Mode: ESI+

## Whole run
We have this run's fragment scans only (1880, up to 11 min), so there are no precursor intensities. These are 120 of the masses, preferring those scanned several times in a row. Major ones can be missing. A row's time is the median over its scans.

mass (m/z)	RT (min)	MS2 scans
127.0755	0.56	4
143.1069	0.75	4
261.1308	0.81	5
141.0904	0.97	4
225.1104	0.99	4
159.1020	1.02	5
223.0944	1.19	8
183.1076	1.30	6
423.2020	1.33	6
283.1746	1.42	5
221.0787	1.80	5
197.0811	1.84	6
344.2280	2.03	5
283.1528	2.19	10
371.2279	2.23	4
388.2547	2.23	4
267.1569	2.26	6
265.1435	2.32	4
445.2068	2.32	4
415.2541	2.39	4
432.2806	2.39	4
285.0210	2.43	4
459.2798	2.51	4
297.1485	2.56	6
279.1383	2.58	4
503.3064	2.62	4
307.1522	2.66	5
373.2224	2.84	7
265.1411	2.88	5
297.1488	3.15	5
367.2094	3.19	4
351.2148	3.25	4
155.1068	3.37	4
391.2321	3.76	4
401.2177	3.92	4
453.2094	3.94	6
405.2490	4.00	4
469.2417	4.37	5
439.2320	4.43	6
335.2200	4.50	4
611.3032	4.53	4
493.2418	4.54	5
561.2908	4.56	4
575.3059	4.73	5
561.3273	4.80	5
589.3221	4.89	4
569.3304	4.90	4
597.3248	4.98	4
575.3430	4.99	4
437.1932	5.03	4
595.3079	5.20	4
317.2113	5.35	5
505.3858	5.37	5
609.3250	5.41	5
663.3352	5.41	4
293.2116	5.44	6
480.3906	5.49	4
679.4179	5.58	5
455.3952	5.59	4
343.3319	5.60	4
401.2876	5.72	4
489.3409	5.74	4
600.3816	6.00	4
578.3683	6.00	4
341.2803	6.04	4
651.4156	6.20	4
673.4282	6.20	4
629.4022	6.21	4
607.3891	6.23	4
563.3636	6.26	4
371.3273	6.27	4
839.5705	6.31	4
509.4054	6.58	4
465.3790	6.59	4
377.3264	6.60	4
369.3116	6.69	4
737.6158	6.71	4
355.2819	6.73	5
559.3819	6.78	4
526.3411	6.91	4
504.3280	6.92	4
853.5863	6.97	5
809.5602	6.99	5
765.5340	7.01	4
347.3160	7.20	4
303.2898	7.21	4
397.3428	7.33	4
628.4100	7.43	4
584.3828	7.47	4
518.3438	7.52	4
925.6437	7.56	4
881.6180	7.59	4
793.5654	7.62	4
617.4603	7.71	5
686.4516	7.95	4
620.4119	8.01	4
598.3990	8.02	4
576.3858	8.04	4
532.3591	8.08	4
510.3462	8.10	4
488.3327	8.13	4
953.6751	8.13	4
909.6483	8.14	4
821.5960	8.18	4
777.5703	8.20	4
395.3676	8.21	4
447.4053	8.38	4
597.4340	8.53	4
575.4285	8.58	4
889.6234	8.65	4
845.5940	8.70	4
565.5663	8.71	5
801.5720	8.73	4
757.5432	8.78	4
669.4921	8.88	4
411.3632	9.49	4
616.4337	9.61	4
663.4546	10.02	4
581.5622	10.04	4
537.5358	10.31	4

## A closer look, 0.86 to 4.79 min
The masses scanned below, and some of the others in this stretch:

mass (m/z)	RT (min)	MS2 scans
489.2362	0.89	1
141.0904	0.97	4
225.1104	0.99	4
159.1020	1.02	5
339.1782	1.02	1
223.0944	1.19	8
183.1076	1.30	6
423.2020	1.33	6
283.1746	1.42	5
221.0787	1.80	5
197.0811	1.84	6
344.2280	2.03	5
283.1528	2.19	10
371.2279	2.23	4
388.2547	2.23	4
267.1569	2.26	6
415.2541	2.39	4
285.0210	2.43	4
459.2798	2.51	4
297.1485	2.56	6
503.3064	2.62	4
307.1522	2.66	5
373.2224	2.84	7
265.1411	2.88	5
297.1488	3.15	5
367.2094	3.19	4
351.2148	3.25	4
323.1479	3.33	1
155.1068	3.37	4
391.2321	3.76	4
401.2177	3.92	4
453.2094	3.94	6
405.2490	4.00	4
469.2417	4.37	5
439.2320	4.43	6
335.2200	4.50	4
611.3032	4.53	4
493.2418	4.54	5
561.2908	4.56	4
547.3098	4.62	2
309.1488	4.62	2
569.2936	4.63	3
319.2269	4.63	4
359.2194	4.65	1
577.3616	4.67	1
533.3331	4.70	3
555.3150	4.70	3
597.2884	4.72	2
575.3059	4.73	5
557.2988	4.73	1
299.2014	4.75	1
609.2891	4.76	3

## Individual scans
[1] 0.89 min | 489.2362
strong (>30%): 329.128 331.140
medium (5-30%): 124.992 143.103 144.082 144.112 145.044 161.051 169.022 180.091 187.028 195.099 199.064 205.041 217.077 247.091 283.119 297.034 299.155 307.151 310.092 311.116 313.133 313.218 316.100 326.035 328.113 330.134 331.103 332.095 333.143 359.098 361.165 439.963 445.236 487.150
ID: By mass alone: 144.112 C6H14N3O+. No confident formula. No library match.

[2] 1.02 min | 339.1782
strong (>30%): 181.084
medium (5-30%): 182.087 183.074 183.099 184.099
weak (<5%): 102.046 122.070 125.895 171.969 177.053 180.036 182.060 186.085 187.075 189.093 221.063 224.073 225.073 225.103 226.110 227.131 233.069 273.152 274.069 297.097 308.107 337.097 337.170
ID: Ion formula probably C16H28NaO6+. Another ion of the same compound would help confirm this. Estimated probability 0.72.
Assigned peaks: 181.084 C8H14NaO3+ (C8H14O3 lost); 183.099 C8H16NaO3+ (C8H12O3 lost)

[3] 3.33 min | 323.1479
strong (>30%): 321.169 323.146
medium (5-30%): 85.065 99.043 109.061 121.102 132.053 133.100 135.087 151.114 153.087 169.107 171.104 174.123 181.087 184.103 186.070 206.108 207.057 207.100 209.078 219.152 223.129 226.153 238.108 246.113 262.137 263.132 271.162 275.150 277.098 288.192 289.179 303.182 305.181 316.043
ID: By mass alone: 174.123 C7H16N3O2+, 85.065 C5H9O+. No confident formula. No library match.

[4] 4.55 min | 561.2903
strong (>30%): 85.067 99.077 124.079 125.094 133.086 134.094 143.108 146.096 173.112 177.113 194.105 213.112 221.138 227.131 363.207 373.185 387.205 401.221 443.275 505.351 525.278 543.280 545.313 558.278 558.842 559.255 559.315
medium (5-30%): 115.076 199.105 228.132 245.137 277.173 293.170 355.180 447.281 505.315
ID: Mass differences fit H2O to 543.280. By mass alone: 146.096 C10H12N+, 133.086 C6H13O3+. No confident formula. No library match.

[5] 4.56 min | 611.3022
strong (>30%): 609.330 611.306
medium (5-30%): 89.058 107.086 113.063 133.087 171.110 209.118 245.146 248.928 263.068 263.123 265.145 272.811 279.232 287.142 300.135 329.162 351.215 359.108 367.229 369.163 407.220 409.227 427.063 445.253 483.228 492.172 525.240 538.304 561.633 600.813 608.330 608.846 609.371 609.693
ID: By mass alone: 107.086 C8H11+. No confident formula. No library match.

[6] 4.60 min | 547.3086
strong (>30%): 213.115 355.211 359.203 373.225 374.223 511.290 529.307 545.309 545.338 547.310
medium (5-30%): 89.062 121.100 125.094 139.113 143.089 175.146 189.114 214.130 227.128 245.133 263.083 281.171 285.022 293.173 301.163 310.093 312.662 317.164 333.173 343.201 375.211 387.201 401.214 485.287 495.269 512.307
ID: By mass alone: 121.100 C9H13+. No confident formula. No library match.

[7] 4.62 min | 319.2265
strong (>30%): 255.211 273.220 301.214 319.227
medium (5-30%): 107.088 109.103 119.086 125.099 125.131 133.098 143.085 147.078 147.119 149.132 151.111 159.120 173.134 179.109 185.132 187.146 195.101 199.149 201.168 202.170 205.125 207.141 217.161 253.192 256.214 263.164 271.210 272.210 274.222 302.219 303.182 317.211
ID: Ion formula C20H31O3+; adduct and structure open. This scan alone may not settle the call.

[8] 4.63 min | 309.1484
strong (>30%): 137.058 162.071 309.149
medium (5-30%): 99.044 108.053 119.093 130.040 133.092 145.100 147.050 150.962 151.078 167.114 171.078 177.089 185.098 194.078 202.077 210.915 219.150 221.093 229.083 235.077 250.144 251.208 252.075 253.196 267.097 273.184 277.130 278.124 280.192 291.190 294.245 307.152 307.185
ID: Ion formula probably C20H21O3+. This scan alone may not settle the call. Some main peaks are unassigned, so the spectrum may be mixed.

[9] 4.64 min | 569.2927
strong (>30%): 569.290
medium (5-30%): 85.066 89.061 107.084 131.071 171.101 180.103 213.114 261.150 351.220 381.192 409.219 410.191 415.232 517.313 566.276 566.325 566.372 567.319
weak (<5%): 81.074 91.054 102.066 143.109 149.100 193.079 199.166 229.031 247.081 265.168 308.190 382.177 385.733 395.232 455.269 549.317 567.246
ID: By mass alone: 171.101 C9H15O3+, 91.054 C7H7+. No confident formula. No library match.

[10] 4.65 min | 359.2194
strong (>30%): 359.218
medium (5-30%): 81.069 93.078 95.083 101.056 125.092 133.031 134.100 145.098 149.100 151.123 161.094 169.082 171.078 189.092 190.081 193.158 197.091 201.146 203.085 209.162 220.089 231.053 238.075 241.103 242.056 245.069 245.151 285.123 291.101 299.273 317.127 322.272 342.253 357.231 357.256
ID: Ion formula probably C20H32NaO4+.

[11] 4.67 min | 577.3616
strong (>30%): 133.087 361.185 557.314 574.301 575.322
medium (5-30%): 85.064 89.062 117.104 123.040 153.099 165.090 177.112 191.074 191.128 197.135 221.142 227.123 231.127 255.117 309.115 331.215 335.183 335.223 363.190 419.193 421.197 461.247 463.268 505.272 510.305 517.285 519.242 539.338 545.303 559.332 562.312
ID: Ion formula probably C28H54N2O8P+. Another ion of the same compound would help confirm this.

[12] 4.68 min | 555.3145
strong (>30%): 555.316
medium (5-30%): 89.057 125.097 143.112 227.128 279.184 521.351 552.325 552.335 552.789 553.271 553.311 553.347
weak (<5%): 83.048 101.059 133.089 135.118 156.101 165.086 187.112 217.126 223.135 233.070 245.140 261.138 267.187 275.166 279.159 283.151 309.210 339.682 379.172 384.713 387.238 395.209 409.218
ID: Ion formula probably C27H48NaO10+. Another ion of the same compound would help confirm this.

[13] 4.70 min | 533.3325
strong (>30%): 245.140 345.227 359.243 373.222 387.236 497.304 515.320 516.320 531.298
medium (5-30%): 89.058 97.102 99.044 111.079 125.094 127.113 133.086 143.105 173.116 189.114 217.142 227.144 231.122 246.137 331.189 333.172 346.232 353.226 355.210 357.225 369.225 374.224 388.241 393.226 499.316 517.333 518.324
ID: C27H49O10+; most likely C27H48O10 as [M+H]+. No structure assigned. Estimated probability 0.78.
Assigned peaks: 99.044 C5H7O2+; 133.086 C6H13O3+; 173.116 C9H17O3+; 217.142 C11H21O4+; 231.122 C11H19O5+; 345.227 C18H33O6+ (C9H16O4 lost); 355.210 C19H31O6+ (C8H18O4 lost); 357.225 C19H33O6+ (C8H16O4 lost); 359.243 C19H35O6+ (C8H14O4 lost); 369.225 C20H33O6+ (C7H16O4 lost); 373.222 C19H33O7+ (C8H16O3 lost); 387.236 C20H35O7+ (C7H14O3 lost); 515.320 C27H47O9+ (H2O lost)

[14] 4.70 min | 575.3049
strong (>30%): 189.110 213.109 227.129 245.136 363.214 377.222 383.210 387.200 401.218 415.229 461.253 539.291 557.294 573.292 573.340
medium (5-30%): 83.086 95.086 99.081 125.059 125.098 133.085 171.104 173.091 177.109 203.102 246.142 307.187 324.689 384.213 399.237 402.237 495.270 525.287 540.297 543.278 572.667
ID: Ion formula probably C28H47O12+. This scan alone may not settle the call.

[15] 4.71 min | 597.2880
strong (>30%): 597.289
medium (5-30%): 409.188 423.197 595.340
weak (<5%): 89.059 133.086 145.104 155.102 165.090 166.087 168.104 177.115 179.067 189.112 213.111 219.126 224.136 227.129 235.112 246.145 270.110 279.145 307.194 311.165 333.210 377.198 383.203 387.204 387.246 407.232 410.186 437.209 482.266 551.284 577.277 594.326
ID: Ion formula probably C28H46NaO12+. This scan alone may not settle the call.

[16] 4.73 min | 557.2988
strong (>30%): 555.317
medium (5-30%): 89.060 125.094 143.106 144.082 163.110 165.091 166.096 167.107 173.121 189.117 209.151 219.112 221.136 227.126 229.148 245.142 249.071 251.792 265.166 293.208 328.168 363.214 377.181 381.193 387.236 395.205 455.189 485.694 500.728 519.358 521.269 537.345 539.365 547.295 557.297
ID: By mass alone: 167.107 C10H15O2+, 165.091 C10H13O2+, 143.106 C8H15O2+, 89.060 C4H9O2+. No confident formula. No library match.

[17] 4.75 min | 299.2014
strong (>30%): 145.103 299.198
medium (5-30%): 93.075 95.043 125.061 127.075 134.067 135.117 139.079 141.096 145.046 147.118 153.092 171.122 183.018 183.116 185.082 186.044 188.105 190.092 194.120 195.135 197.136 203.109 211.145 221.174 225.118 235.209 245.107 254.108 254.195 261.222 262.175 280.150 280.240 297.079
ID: Ion formula probably C20H27O2+. This scan alone may not settle the call.

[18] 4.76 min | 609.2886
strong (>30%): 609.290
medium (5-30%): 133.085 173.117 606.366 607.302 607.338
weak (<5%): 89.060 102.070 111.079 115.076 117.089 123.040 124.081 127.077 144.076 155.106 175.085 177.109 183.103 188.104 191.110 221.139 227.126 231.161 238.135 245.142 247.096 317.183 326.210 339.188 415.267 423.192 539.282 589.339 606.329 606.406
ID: By mass alone: 173.117 C9H17O3+, 144.076 C5H10N3O2+, 89.060 C4H9O2+. No confident formula. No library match.

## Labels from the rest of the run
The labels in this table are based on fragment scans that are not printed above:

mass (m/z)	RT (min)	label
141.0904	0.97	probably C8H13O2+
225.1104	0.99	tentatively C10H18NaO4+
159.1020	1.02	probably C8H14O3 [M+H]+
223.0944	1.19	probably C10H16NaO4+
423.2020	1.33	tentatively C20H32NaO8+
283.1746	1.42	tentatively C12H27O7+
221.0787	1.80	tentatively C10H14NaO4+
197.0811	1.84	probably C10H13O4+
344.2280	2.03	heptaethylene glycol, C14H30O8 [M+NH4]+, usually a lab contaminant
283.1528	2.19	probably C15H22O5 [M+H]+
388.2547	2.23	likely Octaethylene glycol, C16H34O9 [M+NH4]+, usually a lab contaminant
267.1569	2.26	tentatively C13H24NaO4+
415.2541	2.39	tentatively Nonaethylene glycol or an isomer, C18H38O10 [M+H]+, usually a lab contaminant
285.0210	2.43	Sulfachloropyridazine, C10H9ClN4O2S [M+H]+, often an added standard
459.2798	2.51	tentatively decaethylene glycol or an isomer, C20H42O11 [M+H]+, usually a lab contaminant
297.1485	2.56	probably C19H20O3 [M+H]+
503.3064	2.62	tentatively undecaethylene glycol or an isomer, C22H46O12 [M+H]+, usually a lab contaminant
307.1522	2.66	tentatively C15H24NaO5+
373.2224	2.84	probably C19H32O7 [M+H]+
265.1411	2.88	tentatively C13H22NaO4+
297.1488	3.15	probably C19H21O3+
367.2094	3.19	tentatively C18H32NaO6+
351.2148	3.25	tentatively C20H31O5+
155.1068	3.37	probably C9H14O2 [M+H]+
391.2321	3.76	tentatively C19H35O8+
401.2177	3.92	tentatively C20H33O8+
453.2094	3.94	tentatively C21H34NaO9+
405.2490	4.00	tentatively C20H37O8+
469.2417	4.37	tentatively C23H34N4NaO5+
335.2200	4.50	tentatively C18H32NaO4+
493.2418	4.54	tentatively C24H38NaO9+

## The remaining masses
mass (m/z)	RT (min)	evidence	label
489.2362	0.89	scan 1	unknown
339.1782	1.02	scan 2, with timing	probably [2M+Na]+ of the molecule that gives 159.1020 (C8H14O3)
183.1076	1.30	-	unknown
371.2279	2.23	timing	probably [M+H]+ of the molecule that gives 388.2547 (likely Octaethylene glycol), usually a lab contaminant
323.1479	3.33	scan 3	unknown
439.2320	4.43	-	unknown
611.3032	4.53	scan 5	unknown
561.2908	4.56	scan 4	unknown
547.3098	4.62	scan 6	unknown
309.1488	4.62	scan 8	tentatively C20H21O3+ (the spectrum may be mixed)
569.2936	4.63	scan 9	unknown
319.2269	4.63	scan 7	probably C20H31O3+
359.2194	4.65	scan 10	tentatively C20H32NaO4+
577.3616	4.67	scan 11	tentatively C28H54N2O8P+
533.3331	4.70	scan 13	probably C27H48O10 [M+H]+
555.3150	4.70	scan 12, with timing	probably [M+Na]+ of the molecule that gives 533.3331 (C27H48O10)
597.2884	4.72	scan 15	tentatively C28H46NaO12+
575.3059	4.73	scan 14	tentatively C28H47O12+
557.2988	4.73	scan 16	unknown
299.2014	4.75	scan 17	tentatively C20H27O2+
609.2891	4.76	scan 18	unknown

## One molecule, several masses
- At 1.02 min, 2 masses probably come from one molecule, C8H14O3: 159.1020 [M+H]+ and 339.1782 [2M+Na]+.
- At 2.23 min, 2 masses probably come from one molecule, likely Octaethylene glycol (C16H34O9), usually a lab contaminant: 388.2547 [M+NH4]+ and 371.2279 [M+H]+.
- At 4.70 min, 2 masses probably come from one molecule, C27H48O10: 533.3331 [M+H]+ and 555.3150 [M+Na]+.